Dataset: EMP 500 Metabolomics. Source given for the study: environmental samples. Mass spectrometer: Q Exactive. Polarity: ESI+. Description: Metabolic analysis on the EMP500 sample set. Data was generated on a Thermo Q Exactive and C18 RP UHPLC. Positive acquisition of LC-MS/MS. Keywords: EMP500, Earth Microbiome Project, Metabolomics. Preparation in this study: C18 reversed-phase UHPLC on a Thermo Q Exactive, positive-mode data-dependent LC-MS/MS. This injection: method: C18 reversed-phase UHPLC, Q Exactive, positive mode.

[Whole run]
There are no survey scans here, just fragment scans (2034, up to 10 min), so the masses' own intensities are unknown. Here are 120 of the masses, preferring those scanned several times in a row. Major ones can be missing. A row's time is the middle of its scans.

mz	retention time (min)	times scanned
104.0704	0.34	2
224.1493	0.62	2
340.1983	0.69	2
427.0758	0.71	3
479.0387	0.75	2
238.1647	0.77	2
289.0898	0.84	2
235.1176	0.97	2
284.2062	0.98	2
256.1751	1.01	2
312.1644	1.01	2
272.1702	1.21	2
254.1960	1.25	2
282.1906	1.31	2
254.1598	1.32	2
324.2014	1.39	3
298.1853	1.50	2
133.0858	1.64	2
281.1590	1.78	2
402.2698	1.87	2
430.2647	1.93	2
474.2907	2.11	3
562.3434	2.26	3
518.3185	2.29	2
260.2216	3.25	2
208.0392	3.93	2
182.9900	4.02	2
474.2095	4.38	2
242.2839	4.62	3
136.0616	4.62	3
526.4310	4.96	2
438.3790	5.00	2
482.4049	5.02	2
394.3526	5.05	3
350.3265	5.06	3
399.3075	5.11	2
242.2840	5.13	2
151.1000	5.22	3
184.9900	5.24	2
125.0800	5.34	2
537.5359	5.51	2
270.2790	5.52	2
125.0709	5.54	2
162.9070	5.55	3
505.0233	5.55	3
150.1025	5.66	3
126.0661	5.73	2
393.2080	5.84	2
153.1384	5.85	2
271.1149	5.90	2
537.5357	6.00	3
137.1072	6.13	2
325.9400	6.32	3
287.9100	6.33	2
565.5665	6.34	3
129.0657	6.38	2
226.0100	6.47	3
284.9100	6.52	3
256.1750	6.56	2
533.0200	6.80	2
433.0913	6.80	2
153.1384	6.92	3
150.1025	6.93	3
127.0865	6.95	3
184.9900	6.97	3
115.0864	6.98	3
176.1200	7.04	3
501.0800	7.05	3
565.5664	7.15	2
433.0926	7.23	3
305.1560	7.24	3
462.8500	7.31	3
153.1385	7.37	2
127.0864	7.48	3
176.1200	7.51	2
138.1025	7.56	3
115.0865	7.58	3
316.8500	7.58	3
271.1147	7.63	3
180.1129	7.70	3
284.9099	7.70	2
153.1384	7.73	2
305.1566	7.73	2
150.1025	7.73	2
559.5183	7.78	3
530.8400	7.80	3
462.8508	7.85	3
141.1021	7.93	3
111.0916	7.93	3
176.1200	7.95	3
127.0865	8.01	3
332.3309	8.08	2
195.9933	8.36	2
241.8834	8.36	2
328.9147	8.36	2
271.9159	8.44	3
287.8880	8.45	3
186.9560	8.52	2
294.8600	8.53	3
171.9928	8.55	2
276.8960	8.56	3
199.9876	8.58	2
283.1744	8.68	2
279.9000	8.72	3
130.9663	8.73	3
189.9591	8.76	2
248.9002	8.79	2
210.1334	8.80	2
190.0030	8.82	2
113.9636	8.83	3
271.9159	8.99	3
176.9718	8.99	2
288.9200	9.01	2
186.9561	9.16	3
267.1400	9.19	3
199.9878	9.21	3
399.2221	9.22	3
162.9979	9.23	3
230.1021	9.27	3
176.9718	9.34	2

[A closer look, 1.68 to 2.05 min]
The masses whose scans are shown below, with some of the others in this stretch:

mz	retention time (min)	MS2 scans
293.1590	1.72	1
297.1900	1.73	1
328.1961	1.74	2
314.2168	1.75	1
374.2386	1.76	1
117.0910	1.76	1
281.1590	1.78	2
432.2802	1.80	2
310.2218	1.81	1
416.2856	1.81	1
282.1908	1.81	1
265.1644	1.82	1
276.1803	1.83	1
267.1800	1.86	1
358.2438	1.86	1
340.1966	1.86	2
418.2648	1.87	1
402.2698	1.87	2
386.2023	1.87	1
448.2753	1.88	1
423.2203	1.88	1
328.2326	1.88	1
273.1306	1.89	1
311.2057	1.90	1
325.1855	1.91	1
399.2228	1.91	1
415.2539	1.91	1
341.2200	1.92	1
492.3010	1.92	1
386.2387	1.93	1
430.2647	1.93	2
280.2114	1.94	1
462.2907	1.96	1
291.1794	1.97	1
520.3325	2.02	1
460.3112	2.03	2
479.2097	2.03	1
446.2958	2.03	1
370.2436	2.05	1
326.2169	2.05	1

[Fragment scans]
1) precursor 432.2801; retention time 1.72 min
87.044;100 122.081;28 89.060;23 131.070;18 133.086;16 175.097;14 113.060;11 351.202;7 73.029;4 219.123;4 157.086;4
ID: Tentative composition C18H42NO10+. Confidence 0.81. Class: Organooxygen compounds.
Peaks:
- 73.029 C3H5O2+
- 87.044 C4H7O2+
- 89.060 C4H9O2+
- 113.060 C6H9O2+
- 131.070 C6H11O3+
- 157.086 C8H13O3+
- 175.097 C8H15O4+
- 219.123 C10H19O5+
- 351.202 C16H31O8+

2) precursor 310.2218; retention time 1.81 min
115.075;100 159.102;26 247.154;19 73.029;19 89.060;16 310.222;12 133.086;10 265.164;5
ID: Ion formula C14H32NO6+; adduct and structure open. Another ion of the same compound would help confirm this. Confidence 0.97.
Peaks:
- 73.029 C3H5O2+
- 89.060 C4H9O2+
- 115.075 C6H11O2+
- 159.102 C8H15O3+
- 247.154 C12H23O5+
- 265.164 C12H25O6+
- 310.222 precursor

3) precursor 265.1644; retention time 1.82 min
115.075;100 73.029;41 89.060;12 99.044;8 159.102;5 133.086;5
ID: Ion formula C12H25O6+; adduct and structure open. Confidence 1.00.
Peaks:
- 73.029 C3H5O2+
- 89.060 C4H9O2+
- 99.044 C5H7O2+
- 115.075 C6H11O2+
- 159.102 C8H15O3+

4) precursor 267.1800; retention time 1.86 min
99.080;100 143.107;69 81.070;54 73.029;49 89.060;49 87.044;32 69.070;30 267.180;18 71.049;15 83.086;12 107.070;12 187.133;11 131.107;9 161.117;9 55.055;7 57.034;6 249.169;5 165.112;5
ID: C12H27O6+; most likely C12H26O6 as [M+H]+. No structure assigned. Confidence 0.97. Class: Organooxygen compounds.
Peaks:
- 55.055 C4H7+
- 57.034 C3H5O+
- 69.070 C5H9+
- 71.049 C4H7O+
- 73.029 C3H5O2+
- 81.070 C6H9+
- 83.086 C6H11+
- 87.044 C4H7O2+
- 89.060 C4H9O2+
- 99.080 C6H11O+
- 107.070 C4H11O3+
- 131.107 C7H15O2+
- 143.107 C8H15O2+
- 161.117 C8H17O3+
- 165.112 C7H17O4+
- 187.133 C10H19O3+
- 249.169 C12H25O5+
- 267.180 precursor
Ranked candidates for C12H26O6 [M+H]+:
- CCC(CO)(COCCO)COCCOCCO (in silico) 9%
- 2-[2,2-bis(2-hydroxyethoxymethyl)butoxy]ethanol, CCC(COCCO)(COCCO)COCCO 3%
- something else 88%

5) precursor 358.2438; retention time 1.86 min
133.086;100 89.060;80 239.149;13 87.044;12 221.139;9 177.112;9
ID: C15H36NO8+; most likely C15H32O8 as [M+NH4]+. No structure assigned. Confidence 0.98. Class: Organooxygen compounds.
Peaks:
- 87.044 C4H7O2+
- 89.060 C4H9O2+
- 177.112 C8H17O4+
- 239.149 C10H23O6+

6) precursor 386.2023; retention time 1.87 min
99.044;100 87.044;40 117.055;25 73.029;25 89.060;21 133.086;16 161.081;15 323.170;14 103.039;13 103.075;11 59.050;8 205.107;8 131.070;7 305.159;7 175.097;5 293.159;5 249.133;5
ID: C15H32NO10+; most likely C15H28O10 as [M+NH4]+. No structure assigned. Confidence 0.94.
Peaks:
- 59.050 C3H7O+
- 73.029 C3H5O2+
- 87.044 C4H7O2+
- 89.060 C4H9O2+
- 99.044 C5H7O2+
- 103.039 C4H7O3+
- 103.075 C5H11O2+
- 117.055 C5H9O3+
- 131.070 C6H11O3+
- 161.081 C7H13O4+
- 175.097 C8H15O4+
- 205.107 C9H17O5+
- 249.133 C11H21O6+
- 293.159 C13H25O7+
- 305.159 C14H25O7+
- 323.170 C14H27O8+

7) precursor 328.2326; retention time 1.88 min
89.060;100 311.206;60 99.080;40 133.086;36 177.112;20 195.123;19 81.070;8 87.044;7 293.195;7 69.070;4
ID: C14H34NO7+; most likely C14H30O7 as [M+NH4]+. No structure assigned. Confidence 1.00.
Peaks:
- 69.070 C5H9+
- 81.070 C6H9+
- 87.044 C4H7O2+
- 89.060 C4H9O2+
- 99.080 C6H11O+
- 177.112 C8H17O4+
- 195.123 C8H19O5+
- 293.195 C14H29O6+
- 311.206 C14H31O7+

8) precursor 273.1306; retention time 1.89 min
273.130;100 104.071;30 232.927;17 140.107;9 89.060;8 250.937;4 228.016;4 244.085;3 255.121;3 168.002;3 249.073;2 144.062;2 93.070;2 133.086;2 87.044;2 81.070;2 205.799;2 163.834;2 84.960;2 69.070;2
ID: Ion formula C11H22NaO6+; adduct and structure open. Another ion of the same compound would help confirm this.

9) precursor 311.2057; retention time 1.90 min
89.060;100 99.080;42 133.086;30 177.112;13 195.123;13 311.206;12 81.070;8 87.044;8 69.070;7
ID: Appears at about the same time as scan 7, and together they fit one molecule, C14H30O7, as [M+NH4]+ there and [M+H]+ here. So this ion is probably C14H31O7+.
Peaks:
- 69.070 C5H9+
- 81.070 C6H9+
- 87.044 C4H7O2+
- 89.060 C4H9O2+
- 99.080 C6H11O+
- 177.112 C8H17O4+
- 195.123 C8H19O5+
- 311.206 precursor
Ranked candidates for C14H30O7 [M+H]+:
- CCC(CO)(CO)COCCOCCOCCOCCO 49%
- something else 51%

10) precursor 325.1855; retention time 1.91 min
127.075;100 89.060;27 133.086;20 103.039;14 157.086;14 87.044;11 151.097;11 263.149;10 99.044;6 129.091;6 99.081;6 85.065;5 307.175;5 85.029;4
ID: C14H29O8+; most likely C14H28O8 as [M+H]+. No structure assigned. Confidence 0.97.
Peaks:
- 85.029 C4H5O2+
- 85.065 C5H9O+
- 87.044 C4H7O2+
- 89.060 C4H9O2+
- 99.044 C5H7O2+
- 99.081 C6H11O+
- 103.039 C4H7O3+
- 127.075 C7H11O2+
- 129.091 C7H13O2+
- 151.097 C6H15O4+
- 157.086 C8H13O3+
- 263.149 C12H23O6+
- 307.175 C14H27O7+
Ranked candidates for C14H28O8 [M+H]+:
- formylmethyl hexaethylene glycol, O=CCOCCOCCOCCOCCOCCOCCO 10%
- something else 90%

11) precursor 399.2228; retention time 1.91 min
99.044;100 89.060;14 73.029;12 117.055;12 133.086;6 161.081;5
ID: C17H35O10+; most likely C17H34O10 as [M+H]+. No structure assigned. Confidence 0.96. Class: Carboxylic acids and derivatives.
Peaks:
- 73.029 C3H5O2+
- 89.060 C4H9O2+
- 99.044 C5H7O2+
- 117.055 C5H9O3+
- 161.081 C7H13O4+
Ranked candidates for C17H34O10 [M+H]+:
- O=C(O)CCOCCOCCOCCOCCOCCOCCOCCO 12%
- O=C(CCOCCOCCOCCOCCO)OCCOCCOCCO (in silico) 6%
- something else 82%

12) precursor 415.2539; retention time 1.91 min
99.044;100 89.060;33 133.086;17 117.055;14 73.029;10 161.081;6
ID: Likely Nonaethylene glycol, OCCOCCOCCOCCOCCOCCOCCOCCOCCO (C18H38O10, [M+H]+). Confidence 0.73.
Peaks:
- 73.029 C3H5O2+
- 89.060 C4H9O2+ (*CCOCCO)
- 99.044 C5H7O2+
- 117.055 C5H9O3+
- 161.081 C7H13O4+
Ranked candidates for C18H38O10 [M+H]+:
- Nonaethylene glycol, OCCOCCOCCOCCOCCOCCOCCOCCOCCO 73%
- something else 27%

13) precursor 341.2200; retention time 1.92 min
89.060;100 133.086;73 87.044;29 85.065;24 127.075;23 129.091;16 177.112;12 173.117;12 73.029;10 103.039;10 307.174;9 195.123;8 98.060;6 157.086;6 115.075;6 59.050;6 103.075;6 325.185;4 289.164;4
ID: By mass alone: 129.091 C7H13O2+, 127.075 C7H11O2+, 115.075 C6H11O2+, 103.075 C5H11O2+, 103.039 C4H7O3+, 98.060 C5H8NO+, 89.060 C4H9O2+, 87.044 C4H7O2+, 85.065 C5H9O+, 73.029 C3H5O2+, 59.050 C3H7O+. Commonly read as 89.060 (polyethylene glycol unit), though other structures fit.

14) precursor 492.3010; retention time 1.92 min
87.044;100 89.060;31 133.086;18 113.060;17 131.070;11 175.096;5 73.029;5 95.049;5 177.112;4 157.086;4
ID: Tentatively OCCOCCOCCOCCOCCOOCCOCCOCCOCCOCCO or a related isomer (C20H42O12, [M+NH4]+). Confidence 0.52.
Peaks:
- 73.029 C3H5O2+
- 87.044 C4H7O2+
- 89.060 C4H9O2+
- 95.049 C6H7O+
- 113.060 C6H9O2+
- 131.070 C6H11O3+
- 157.086 C8H13O3+
- 175.096 C8H15O4+
- 177.112 C8H17O4+
Ranked candidates for C20H42O12 [M+NH4]+:
- OCCOCCOCCOCCOCCOOCCOCCOCCOCCOCCO 20%
- something else 80%

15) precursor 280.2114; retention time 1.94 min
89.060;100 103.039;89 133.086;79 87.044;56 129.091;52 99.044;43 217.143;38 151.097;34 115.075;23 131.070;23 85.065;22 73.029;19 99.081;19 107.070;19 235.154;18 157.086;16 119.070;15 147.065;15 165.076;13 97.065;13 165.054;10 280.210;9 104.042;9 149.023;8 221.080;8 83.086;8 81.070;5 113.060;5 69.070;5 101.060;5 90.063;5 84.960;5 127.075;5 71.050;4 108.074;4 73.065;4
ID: C13H30NO5+; most likely C13H26O5 as [M+NH4]+. No structure assigned. Confidence 0.82.
Peaks:
- 69.070 C5H9+
- 71.050 C4H7O+
- 73.029 C3H5O2+
- 73.065 C4H9O+
- 81.070 C6H9+
- 83.086 C6H11+
- 85.065 C5H9O+
- 87.044 C4H7O2+
- 89.060 C4H9O2+
- 97.065 C6H9O+
- 99.044 C5H7O2+
- 99.081 C6H11O+
- 101.060 C5H9O2+
- 103.039 C4H7O3+
- 107.070 C4H11O3+
- 113.060 C6H9O2+
- 115.075 C6H11O2+
- 119.070 C5H11O3+
- 127.075 C7H11O2+
- 129.091 C7H13O2+
- 131.070 C6H11O3+
- 147.065 C6H11O4+
- 151.097 C6H15O4+
- 165.076 C6H13O5+
- 217.143 C11H21O4+
- 235.154 C11H23O5+
- 280.210 precursor

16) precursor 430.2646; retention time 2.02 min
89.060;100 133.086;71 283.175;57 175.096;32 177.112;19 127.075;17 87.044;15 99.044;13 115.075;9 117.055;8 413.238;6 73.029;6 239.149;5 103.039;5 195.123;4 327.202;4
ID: C18H40NO10+; most likely C18H36O10 as [M+NH4]+. No structure assigned. Confidence 0.89.
Peaks:
- 73.029 C3H5O2+
- 87.044 C4H7O2+
- 89.060 C4H9O2+
- 99.044 C5H7O2+
- 103.039 C4H7O3+
- 115.075 C6H11O2+
- 117.055 C5H9O3+
- 127.075 C7H11O2+
- 175.096 C8H15O4+
- 177.112 C8H17O4+
- 195.123 C8H19O5+
- 239.149 C10H23O6+
- 283.175 C12H27O7+
- 327.202 C14H31O8+
- 413.238 C18H37O10+
Ranked candidates for C18H36O10 [M+NH4]+:
- COC(=O)CCOCCOCCOCCOCCOCCOCCOCCO 13%
- O=CCOCCOCCOCCOCCOCCOCCOCCOCCO (in silico) 5%
- something else 82%

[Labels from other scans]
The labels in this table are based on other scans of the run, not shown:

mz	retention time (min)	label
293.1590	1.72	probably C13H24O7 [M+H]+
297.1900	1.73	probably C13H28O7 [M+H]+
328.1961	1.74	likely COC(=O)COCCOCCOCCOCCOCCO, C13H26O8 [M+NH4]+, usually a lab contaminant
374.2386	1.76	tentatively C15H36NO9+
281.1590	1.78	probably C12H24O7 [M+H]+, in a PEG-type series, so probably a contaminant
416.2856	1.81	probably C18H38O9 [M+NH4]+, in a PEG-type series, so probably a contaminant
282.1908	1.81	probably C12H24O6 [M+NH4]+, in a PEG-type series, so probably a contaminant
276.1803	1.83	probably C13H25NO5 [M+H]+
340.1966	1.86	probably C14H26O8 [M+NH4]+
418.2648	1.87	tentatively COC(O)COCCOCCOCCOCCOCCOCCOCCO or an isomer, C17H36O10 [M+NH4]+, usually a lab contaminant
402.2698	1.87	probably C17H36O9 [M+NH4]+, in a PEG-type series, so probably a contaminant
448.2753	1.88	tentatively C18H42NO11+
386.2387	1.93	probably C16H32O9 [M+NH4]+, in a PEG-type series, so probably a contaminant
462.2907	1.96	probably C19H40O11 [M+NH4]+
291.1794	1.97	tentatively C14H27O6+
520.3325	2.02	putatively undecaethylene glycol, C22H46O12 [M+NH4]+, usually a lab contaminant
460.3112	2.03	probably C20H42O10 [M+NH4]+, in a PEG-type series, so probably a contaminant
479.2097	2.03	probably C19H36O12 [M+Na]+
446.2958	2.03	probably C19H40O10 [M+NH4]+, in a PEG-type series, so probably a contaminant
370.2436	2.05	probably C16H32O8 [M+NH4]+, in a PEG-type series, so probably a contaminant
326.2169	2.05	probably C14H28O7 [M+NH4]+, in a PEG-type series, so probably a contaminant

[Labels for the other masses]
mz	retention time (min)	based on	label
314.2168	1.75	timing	probably [M+NH4]+ of the molecule that gives 297.1900 (C13H28O7)
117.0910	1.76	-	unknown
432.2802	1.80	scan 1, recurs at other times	tentatively C18H42NO10+ (perhaps background, or a peak's tail)
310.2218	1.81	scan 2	probably C14H32NO6+
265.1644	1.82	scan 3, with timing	probably [M+H]+ of the molecule that gives 282.1908 (C12H24O6), in a PEG-type series, so probably a contaminant
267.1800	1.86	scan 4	probably C12H26O6 [M+H]+, in a PEG-type series, so probably a contaminant
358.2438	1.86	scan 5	probably C15H32O8 [M+NH4]+, in a PEG-type series, so probably a contaminant
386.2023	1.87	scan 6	probably C15H28O10 [M+NH4]+
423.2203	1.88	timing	probably [M+Na]+ of the molecule that gives 418.2648 (tentatively COC(O)COCCOCCOCCOCCOCCOCCOCCO or an isomer), usually a lab contaminant
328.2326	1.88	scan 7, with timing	probably [M+NH4]+ of the molecule that gives 311.2057 (C14H30O7), in a PEG-type series, so probably a contaminant
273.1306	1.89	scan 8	probably C11H22NaO6+
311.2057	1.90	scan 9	probably C14H30O7 [M+H]+, in a PEG-type series, so probably a contaminant
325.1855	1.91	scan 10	probably C14H28O8 [M+H]+, in a PEG-type series, so probably a contaminant
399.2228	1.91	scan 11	probably C17H34O10 [M+H]+
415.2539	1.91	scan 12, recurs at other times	likely Nonaethylene glycol, C18H38O10 [M+H]+, usually a lab contaminant (perhaps background, or a peak's tail)
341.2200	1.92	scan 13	unknown
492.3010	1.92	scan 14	tentatively OCCOCCOCCOCCOCCOOCCOCCOCCOCCOCCO or an isomer, C20H42O12 [M+NH4]+, usually a lab contaminant
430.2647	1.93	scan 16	probably C18H36O10 [M+NH4]+, in a PEG-type series, so probably a contaminant
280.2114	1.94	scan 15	probably C13H26O5 [M+NH4]+

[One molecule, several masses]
- At 1.73 min, 2 masses probably come from one molecule, C13H28O7: 297.1900 [M+H]+ and 314.2168 [M+NH4]+.
- At 1.81 min, 2 masses probably come from one molecule, C12H24O6, in a PEG-type series, so probably a contaminant: 282.1908 [M+NH4]+ and 265.1644 [M+H]+.
- At 1.87 min, 2 masses probably come from one molecule, tentatively COC(O)COCCOCCOCCOCCOCCOCCOCCO or an isomer (C17H36O10), usually a lab contaminant: 418.2648 [M+NH4]+ and 423.2203 [M+Na]+.
- At 1.90 min, 2 masses probably come from one molecule, C14H30O7, in a PEG-type series, so probably a contaminant: 311.2057 [M+H]+ and 328.2326 [M+NH4]+.